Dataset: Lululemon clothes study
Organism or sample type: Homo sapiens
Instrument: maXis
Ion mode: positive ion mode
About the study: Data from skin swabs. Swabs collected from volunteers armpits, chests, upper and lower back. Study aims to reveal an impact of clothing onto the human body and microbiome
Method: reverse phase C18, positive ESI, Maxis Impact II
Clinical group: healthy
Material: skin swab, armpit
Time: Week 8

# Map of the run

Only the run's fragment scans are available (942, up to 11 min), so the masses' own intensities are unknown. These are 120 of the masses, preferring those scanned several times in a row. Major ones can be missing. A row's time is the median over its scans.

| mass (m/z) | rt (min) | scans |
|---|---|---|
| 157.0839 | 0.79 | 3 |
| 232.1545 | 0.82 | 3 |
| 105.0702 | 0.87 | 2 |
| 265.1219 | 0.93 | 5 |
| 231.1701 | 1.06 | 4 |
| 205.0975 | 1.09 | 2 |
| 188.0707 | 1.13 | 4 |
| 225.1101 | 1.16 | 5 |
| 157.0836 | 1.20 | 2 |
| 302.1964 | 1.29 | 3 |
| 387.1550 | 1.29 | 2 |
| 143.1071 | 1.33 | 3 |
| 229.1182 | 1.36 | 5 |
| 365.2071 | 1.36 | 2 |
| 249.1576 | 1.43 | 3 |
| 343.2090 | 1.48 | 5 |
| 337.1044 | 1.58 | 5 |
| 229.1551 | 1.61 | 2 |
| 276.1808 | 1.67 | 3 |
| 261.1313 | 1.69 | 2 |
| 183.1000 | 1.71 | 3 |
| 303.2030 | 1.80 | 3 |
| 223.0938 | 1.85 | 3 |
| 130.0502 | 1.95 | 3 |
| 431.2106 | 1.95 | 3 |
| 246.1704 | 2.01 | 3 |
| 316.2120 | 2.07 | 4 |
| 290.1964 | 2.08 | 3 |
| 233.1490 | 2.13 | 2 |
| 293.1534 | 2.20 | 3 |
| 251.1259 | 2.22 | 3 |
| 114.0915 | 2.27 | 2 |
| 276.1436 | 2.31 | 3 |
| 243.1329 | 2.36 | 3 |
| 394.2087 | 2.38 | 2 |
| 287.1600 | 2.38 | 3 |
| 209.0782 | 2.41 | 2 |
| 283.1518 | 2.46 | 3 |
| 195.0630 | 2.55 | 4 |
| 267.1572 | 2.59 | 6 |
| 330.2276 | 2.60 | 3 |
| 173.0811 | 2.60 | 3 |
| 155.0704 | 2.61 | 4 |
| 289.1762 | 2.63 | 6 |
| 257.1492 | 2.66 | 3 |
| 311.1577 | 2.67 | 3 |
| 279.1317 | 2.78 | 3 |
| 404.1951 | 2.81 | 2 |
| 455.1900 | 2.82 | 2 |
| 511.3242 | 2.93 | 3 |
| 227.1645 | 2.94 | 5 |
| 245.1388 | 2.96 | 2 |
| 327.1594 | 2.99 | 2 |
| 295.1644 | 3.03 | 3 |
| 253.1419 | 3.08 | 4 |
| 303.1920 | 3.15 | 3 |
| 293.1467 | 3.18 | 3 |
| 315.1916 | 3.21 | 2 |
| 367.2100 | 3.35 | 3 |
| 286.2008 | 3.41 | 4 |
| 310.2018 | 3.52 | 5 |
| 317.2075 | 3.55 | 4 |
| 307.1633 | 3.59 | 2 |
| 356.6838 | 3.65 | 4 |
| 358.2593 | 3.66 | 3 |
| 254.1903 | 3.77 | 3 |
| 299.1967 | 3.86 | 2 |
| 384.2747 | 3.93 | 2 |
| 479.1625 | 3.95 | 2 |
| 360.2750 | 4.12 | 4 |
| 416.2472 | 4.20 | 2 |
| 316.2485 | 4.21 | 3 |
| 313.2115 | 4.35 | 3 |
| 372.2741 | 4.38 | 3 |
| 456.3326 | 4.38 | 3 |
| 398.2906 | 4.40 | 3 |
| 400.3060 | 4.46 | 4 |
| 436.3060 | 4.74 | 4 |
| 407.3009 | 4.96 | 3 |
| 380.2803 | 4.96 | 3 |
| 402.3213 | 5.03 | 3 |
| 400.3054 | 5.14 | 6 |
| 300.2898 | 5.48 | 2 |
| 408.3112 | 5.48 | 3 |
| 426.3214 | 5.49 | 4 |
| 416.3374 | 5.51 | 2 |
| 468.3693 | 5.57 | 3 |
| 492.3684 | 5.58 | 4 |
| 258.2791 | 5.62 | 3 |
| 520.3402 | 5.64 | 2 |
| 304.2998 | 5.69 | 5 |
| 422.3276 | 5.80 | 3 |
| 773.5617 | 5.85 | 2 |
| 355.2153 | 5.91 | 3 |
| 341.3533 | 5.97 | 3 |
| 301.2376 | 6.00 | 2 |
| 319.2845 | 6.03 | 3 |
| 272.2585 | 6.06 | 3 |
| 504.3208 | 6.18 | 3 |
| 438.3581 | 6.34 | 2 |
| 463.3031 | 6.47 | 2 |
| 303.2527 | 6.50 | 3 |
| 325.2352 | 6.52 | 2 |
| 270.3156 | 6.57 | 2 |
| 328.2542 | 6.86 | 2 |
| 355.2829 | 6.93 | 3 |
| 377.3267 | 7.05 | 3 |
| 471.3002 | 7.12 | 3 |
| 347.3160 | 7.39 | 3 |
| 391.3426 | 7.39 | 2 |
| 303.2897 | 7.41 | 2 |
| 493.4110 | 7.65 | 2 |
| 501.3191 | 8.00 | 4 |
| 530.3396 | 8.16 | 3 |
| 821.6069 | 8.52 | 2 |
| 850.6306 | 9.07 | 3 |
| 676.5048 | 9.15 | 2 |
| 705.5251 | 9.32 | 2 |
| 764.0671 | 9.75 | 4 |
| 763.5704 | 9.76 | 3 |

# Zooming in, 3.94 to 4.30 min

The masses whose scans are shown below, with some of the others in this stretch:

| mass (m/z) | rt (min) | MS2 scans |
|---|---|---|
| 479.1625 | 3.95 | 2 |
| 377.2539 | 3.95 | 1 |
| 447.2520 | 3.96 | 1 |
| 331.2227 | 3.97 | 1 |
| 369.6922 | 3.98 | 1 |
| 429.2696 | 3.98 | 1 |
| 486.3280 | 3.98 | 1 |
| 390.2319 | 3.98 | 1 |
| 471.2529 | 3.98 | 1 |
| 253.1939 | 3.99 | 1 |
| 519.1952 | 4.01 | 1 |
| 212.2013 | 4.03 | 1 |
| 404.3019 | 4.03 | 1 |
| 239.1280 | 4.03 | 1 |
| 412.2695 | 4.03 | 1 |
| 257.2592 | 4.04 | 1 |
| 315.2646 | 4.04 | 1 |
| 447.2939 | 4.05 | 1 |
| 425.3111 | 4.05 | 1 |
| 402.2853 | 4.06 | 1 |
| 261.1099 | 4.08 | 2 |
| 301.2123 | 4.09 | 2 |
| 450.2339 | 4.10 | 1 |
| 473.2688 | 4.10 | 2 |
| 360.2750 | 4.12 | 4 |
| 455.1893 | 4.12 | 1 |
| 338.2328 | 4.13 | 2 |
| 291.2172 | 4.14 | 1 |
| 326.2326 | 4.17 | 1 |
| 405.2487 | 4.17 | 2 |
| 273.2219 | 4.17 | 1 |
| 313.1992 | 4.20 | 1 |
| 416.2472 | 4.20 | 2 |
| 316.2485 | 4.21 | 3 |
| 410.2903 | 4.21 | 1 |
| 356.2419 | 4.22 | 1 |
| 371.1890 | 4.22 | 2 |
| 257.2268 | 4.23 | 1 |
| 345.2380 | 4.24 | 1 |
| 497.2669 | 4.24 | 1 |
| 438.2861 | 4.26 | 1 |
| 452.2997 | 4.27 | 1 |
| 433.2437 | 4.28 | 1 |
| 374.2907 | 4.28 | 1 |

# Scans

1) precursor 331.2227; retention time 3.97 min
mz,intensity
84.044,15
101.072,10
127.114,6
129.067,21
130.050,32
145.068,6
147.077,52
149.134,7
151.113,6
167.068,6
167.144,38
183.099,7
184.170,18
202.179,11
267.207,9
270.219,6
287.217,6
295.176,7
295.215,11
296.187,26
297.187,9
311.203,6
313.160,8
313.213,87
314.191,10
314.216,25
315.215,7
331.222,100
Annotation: Ion C16H31N2O5+, likely [M+H]+ of C16H30N2O5; structure open. Likely class: Carboxylic acids and derivatives.
Assigned peaks:
  331.222 = C16H31N2O5+ precursor
  313.213 = C16H29N2O4+ (loss of H2O)
  296.187 = C16H26NO4+ (loss of H2O + NH3)
  267.207 = C15H27N2O2+ (loss of CH2O2 + H2O)
  202.179 = C11H24NO2+
  184.170 = C11H22NO+
  183.099 = C5H15N2O5+
  167.144 = C11H19O+
  167.068 = C9H11O3+
  151.113 = C10H15O+
  149.134 = C11H17+
  147.077 = C5H11N2O3+
  130.050 = C5H8NO3+
  129.067 = C5H9N2O2+
  101.072 = C4H9N2O+
  84.044 = C4H6NO+

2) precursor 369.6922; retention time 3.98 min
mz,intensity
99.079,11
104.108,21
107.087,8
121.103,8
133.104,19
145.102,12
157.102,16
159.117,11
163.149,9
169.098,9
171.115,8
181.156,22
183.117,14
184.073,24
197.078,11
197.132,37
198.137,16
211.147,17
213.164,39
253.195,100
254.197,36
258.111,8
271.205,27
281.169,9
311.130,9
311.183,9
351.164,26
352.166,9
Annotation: Small ions: 163.149 C12H19+, 107.087 C8H11+, 104.108 C5H14NO+. Possible markers: 104.108 (choline).

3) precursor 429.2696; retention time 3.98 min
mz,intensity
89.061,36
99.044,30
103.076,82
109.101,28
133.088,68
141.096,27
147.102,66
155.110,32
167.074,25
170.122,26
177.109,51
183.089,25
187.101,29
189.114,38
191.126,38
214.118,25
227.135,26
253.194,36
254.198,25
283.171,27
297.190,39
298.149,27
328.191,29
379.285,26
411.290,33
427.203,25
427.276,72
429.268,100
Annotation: Best ion formula, uncertain: C19H41O10+.

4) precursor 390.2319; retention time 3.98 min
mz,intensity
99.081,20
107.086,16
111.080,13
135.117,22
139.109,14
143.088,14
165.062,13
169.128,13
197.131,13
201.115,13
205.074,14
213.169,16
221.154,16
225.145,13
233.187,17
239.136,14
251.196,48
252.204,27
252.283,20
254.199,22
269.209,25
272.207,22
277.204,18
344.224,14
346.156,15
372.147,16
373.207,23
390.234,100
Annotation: Ion C19H36NO5S+, likely [M+H]+ of C19H35NO5S; structure open. This scan alone may not settle the call.
Assigned peaks:
  390.234 = C19H36NO5S+ precursor
  373.207 = C19H33O5S+ (loss of NH3)
  344.224 = C18H34NO3S+ (loss of CH2O2)
  272.207 = C15H30NOS+
  269.209 = C16H29O3+
  221.154 = C14H21O2+
  213.169 = C13H25S+
  197.131 = C15H17+
  143.088 = C8H15S+
  135.117 = C10H15+
  111.080 = C7H11O+
  107.086 = C8H11+
  99.081 = C6H11O+

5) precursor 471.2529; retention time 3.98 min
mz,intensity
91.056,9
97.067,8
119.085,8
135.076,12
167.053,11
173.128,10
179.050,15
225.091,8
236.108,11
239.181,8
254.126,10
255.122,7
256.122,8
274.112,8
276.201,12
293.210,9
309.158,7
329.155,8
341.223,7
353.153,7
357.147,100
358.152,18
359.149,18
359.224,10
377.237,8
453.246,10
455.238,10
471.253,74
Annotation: Losses from the precursor: H2O to 453.246. Tentative formulas, best first: C23H39N2O6S+ 0.24.

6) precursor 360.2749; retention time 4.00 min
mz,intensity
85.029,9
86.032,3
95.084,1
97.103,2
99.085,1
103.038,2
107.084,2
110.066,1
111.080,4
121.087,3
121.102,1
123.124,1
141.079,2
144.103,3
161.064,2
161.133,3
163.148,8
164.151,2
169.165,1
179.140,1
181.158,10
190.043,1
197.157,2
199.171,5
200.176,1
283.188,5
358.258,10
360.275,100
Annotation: acylcarnitine; CAR 12:0;O; C19H37NO5; [M+H]+.
Assigned peaks:
  360.275 = C19H38NO5+ precursor
  283.188 = C16H27O4+
  199.171 = C12H23O2+
  181.158 = C12H21O+
  163.148 = C12H19+
  161.133 = C12H17+
  144.103 = C7H14NO2+
  121.102 = C9H13+
  121.087 = C5H13O3+
  111.080 = C7H11O+
  107.084 = C8H11+
  103.038 = C4H7O3+
  97.103 = C7H13+
  95.084 = C7H11+
  85.029 = C4H5O2+

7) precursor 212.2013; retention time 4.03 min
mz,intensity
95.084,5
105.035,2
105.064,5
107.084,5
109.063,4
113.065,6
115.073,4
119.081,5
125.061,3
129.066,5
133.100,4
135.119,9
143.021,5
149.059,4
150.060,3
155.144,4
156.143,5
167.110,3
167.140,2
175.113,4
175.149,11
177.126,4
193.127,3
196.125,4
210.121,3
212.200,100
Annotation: Best ion formula, uncertain: C13H26NO+. This scan alone may not settle the call.

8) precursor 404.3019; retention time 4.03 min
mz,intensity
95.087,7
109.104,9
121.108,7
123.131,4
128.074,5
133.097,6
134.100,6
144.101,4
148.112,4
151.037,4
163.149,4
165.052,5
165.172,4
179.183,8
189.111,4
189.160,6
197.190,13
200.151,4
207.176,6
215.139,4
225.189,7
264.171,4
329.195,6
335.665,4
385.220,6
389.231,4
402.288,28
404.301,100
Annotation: Small ions: 95.087 C7H11+.

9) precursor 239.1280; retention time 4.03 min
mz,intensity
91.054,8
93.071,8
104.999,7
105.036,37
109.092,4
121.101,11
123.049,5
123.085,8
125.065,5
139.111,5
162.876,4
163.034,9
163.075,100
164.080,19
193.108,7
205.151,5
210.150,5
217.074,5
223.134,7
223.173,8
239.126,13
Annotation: Ion C13H19O4+, likely [M+H]+ of C13H18O4; structure open. Likely class: Benzene and substituted derivatives. This scan alone may not settle the call.
Chance of each structure for C13H18O4 [M+H]+:
  1-(2-hydroxypropoxy)propan-2-yl benzoate, CC(O)COCC(C)OC(=O)c1ccccc1 17%
  1-(1-hydroxypropan-2-yloxy)propan-2-yl benzoate, CC(CO)OCC(C)OC(=O)c1ccccc1 8%
  2-(2-hydroxypropoxy)propyl benzoate, CC(O)COC(C)COC(=O)c1ccccc1 8%
  3-(3-hydroxypropoxy)propyl benzoate, O=C(OCCCOCCCO)c1ccccc1 5%
  2-(1-hydroxypropan-2-yloxy)propyl benzoate, CC(CO)OC(C)COC(=O)c1ccccc1 4%
  not listed 58%
Assigned peaks:
  239.126 = C13H19O4+ precursor
  163.075 = C10H11O2+ (loss of C3H8O2)
  139.111 = C9H15O+
  121.101 = C9H13+
  93.071 = C7H9+
  91.054 = C7H7+

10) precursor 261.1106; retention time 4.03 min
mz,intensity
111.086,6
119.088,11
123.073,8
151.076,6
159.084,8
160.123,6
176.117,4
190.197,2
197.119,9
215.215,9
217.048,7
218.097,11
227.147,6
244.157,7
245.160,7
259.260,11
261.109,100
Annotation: Appears at about the same time as scan 9, and the two masses fit one molecule, C13H18O4, as [M+H]+ there and [M+Na]+ here. So this ion is probably C13H18NaO4+.

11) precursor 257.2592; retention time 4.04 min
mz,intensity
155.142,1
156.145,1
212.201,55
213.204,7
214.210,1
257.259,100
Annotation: Likely N-[3-(dimethylamino)propyl]decanamide, CCCCCCCCCC(=O)NCCCN(C)C (C15H32N2O, [M+H]+).
Chance of each structure for C15H32N2O [M+H]+:
  N-[3-(dimethylamino)propyl]decanamide, CCCCCCCCCC(=O)NCCCN(C)C 79%
  not listed 21%
Assigned peaks:
  257.259 = C15H33N2O+ precursor
  212.201 = C13H26NO+ (loss of C2H7N)

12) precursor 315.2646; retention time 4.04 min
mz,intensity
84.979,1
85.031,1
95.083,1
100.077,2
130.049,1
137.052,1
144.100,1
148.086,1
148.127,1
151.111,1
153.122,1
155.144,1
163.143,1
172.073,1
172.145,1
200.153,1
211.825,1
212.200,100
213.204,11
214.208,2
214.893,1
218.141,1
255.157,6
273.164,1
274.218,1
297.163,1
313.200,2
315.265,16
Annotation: [M+H]+ of C17H34N2O3; best candidate, uncertain: 2-[3-(decanoylamino)propyl-dimethylazaniumyl]acetate, CCCCCCCCCC(=O)NCCC[N+](C)(C)CC(=O)[O-].
Chance of each structure for C17H34N2O3 [M+H]+:
  2-[3-(decanoylamino)propyl-dimethylazaniumyl]acetate, CCCCCCCCCC(=O)NCCC[N+](C)(C)CC(=O)[O-] 51%
  not listed 49%
Assigned peaks:
  315.265 = C17H35N2O3+ precursor
  212.200 = C13H26NO+

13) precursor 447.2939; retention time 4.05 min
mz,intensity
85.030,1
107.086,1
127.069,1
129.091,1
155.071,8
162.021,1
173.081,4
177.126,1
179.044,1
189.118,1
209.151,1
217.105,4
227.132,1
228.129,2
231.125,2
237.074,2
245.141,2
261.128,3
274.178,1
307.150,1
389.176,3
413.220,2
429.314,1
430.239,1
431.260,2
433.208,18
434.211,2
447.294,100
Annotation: Best ion formula, uncertain: C21H44NaO8+. This ion alone may not settle the call.

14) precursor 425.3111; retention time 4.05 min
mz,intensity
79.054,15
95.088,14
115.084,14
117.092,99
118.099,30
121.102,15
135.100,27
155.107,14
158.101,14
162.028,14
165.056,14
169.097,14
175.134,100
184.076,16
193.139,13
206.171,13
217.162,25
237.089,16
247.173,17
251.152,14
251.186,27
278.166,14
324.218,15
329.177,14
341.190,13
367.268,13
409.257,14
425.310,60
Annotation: Likely PPG (7), CC(O)COC(C)COC(C)COC(C)COC(C)COC(C)COC(C)CO (C21H44O8, [M+H]+).
Chance of each structure for C21H44O8 [M+H]+:
  PPG (7), CC(O)COC(C)COC(C)COC(C)COC(C)COC(C)COC(C)CO 83%
  not listed 17%
Assigned peaks:
  425.310 = C21H45O8+ precursor
  367.268 = C18H39O7+ (loss of C3H6O)
  251.186 = C12H27O5+
  251.152 = C11H23O6+
  175.134 = C9H19O3+
  165.056 = C9H9O3+
  155.107 = C9H15O2+
  135.100 = C6H15O3+
  121.102 = C9H13+
  117.092 = C6H13O2+
  79.054 = C6H7+

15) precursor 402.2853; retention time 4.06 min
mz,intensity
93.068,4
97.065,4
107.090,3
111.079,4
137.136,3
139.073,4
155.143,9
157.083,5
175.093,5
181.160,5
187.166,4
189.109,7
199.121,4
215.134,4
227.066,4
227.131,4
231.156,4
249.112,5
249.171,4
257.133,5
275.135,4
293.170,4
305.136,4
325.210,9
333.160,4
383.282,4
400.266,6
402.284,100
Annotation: Best ion formula, uncertain: C21H40NO6+. This ion alone may not settle the call.

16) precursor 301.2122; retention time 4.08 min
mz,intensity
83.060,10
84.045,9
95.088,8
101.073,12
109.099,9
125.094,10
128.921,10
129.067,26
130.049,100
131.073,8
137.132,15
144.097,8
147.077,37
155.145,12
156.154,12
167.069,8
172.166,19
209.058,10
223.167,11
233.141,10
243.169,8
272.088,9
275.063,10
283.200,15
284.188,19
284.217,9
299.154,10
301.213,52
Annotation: [M+H]+ of C15H28N2O4; probably Gln-C10:0, CCCCCCCCCC(=O)NC(CCC(N)=O)C(=O)O or a near isomer.
Chance of each structure for C15H28N2O4 [M+H]+:
  Gln-C10:0, CCCCCCCCCC(=O)NC(CCC(N)=O)C(=O)O 21%
  not listed 79%
Assigned peaks:
  301.213 = C15H29N2O4+ precursor
  284.188 = C15H26NO4+ (loss of NH3)
  283.200 = C15H27N2O3+ (loss of H2O)
  243.169 = C12H23N2O3+ (loss of C3H6O)
  223.167 = C9H23N2O4+ (loss of C6H6)
  155.145 = C10H19O+
  147.077 = C5H11N2O3+
  137.132 = C10H17+
  130.049 = C5H8NO3+
  129.067 = C5H9N2O2+
  125.094 = C8H13O+
  84.045 = C4H6NO+
  83.060 = C4H7N2+

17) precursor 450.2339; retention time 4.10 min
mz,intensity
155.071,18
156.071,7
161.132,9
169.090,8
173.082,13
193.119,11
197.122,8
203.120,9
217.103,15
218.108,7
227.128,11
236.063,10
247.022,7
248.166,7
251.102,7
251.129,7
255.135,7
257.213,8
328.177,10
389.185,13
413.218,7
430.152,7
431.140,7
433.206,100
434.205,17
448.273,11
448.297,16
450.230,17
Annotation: Ion C20H36NO10+, likely [M+NH4]+ of C20H32O10; structure open. Likely class: Carboxylic acids and derivatives. This scan alone may not settle the call.
Chance of each structure for C20H32O10 [M+NH4]+:
  1,4,7,14,17,20-hexaoxacyclohexacosane-8,13,21,26-tetrone, O=C1CCCCC(=O)OCCOCCOC(=O)CCCCC(=O)OCCOCCO1 45%
  not listed 55%
Assigned peaks:
  450.230 = C20H36NO10+ precursor
  434.205 = C19H32NO10+ (loss of CH4)
  433.206 = C20H33O10+ (loss of NH3)
  389.185 = C18H29O9+ (loss of C2H7NO)
  328.177 = C16H26NO6+
  257.213 = C15H29O3+
  247.022 = C12H7O6+
  227.128 = C12H19O4+
  217.103 = C17H13+
  173.082 = C8H13O4+
  161.132 = C12H17+
  155.071 = C8H11O3+

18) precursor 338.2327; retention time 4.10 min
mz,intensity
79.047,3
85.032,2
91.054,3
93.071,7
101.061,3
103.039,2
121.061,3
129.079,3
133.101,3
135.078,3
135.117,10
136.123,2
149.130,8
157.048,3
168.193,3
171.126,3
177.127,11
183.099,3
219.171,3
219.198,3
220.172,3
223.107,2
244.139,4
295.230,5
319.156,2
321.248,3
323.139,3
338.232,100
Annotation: Best ion formula, uncertain: C19H32NO4+.
Assigned peaks:
  338.232 = C19H32NO4+ precursor
  295.230 = C18H31O3+ (loss of HNCO)
  220.172 = C14H22NO+
  177.127 = C12H17O+
  157.048 = C7H9O4+
  135.117 = C10H15+
  133.101 = C10H13+
  103.039 = C4H7O3+
  101.061 = C5H9O2+
  93.071 = C7H9+
  91.054 = C7H7+

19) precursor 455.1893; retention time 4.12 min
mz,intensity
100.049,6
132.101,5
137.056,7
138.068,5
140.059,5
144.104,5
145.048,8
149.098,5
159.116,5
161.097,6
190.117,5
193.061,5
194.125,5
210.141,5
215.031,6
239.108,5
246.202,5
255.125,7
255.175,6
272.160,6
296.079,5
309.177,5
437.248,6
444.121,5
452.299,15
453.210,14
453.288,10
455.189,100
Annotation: Elutes with scan 17, and together they fit one molecule, C20H32O10, as [M+NH4]+ there and [M+Na]+ here. That would make the ion C20H32NaO10+.

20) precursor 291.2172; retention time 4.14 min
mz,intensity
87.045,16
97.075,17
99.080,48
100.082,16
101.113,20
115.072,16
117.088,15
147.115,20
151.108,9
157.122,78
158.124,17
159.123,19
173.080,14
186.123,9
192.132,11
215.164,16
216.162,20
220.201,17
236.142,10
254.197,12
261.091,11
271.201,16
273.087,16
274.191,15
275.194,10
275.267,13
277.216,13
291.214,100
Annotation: Ion formula C15H31O5+; adduct and structure open. This scan alone may not settle the call.

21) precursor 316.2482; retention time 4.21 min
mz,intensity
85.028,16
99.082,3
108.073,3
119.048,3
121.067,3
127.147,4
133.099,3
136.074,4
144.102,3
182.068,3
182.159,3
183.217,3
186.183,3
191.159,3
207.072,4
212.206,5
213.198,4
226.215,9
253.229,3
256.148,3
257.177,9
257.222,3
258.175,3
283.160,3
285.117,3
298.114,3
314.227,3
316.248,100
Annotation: [M+H]+ of CAR 10:0, C17H33NO4 (rule-based lipid annotation).
Assigned peaks:
  316.248 = C17H34NO4+ precursor
  257.177 = C14H25O4+ (loss of C3H9N)
  226.215 = C14H28NO+ (loss of C3H6O3)
  186.183 = C11H24NO+
  144.102 = C7H14NO2+
  136.074 = C8H10NO+
  127.147 = C9H19+
  121.067 = C8H9O+
  119.048 = C8H7O+
  99.082 = C6H11O+
  85.028 = C4H5O2+

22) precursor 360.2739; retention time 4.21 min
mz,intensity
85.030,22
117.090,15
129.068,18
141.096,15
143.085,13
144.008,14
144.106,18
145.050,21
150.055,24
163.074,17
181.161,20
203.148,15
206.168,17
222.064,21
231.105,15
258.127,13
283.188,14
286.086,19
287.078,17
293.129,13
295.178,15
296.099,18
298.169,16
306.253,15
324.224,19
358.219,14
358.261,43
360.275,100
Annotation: Best ion formula, uncertain: C19H38NO5+. This scan alone may not settle the call.

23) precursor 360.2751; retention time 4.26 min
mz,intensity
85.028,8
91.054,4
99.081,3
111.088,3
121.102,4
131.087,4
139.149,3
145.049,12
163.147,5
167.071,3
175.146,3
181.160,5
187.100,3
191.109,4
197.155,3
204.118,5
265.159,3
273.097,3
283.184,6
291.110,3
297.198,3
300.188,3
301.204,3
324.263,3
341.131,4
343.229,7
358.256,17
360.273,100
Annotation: Best ion formula, uncertain: C19H38NO5+. This scan alone may not settle the call.

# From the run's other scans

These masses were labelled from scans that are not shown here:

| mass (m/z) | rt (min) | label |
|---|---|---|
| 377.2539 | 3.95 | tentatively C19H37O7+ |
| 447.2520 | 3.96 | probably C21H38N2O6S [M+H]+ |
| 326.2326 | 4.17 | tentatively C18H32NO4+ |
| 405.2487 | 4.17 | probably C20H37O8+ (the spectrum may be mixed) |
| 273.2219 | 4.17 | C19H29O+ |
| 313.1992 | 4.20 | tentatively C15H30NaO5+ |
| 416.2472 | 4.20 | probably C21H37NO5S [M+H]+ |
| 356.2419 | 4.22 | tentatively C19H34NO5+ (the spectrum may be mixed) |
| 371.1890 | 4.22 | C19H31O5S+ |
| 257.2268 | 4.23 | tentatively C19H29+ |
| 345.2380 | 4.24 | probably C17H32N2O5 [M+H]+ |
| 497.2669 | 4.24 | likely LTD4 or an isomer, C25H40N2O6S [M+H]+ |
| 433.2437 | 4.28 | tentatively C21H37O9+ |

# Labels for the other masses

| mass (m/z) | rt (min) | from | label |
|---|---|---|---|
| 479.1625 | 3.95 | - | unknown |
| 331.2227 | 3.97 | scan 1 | probably C16H30N2O5 [M+H]+ |
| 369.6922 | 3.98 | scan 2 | unknown |
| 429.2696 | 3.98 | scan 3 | tentatively C19H41O10+ |
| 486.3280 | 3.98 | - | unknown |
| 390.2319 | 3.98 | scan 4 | probably C19H35NO5S [M+H]+ |
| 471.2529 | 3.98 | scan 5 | unknown |
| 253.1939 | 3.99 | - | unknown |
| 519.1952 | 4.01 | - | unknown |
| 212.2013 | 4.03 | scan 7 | tentatively C13H26NO+ |
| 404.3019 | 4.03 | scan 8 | unknown |
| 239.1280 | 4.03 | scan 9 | probably C13H18O4 [M+H]+ |
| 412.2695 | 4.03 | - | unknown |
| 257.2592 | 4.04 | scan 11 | likely N-[3-(dimethylamino)propyl]decanamide, C15H32N2O [M+H]+, usually a lab contaminant |
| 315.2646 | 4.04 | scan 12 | tentatively 2-[3-(decanoylamino)propyl-dimethylazaniumyl]acetate, C17H34N2O3 [M+H]+, usually a lab contaminant |
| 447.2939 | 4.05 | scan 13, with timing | probably [M+Na]+ of the molecule that gives 425.3111 (likely PPG (7)), usually a lab contaminant |
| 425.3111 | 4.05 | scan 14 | likely PPG (7), C21H44O8 [M+H]+, usually a lab contaminant |
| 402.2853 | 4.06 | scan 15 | tentatively C21H40NO6+ |
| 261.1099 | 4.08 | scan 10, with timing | probably [M+Na]+ of the molecule that gives 239.1280 (C13H18O4) |
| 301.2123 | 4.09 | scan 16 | likely Gln-C10:0 or an isomer, C15H28N2O4 [M+H]+ |
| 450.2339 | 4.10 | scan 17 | probably C20H32O10 [M+NH4]+ |
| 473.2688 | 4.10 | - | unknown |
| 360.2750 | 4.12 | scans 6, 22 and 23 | CAR 12:0;O, C19H37NO5 [M+H]+ |
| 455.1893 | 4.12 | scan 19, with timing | probably [M+Na]+ of the molecule that gives 450.2339 (C20H32O10) |
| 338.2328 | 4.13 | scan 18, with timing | tentatively C19H32NO4+, though it may just be [M+Na]+ of the molecule that gives 316.2485 (CAR 10:0) |
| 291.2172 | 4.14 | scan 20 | probably C15H31O5+ |
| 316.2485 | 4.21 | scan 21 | CAR 10:0, C17H33NO4 [M+H]+ |
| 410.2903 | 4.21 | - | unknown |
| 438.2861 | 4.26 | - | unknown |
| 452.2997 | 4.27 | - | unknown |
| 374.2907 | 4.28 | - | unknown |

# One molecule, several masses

- At 4.03 min, 2 masses probably come from one molecule, C13H18O4: 239.1280 [M+H]+ and 261.1099 [M+Na]+.
- At 4.05 min, 2 masses probably come from one molecule, likely PPG (7) (C21H44O8), usually a lab contaminant: 425.3111 [M+H]+ and 447.2939 [M+Na]+.
- At 4.10 min, 2 masses probably come from one molecule, C20H32O10: 450.2339 [M+NH4]+ and 455.1893 [M+Na]+.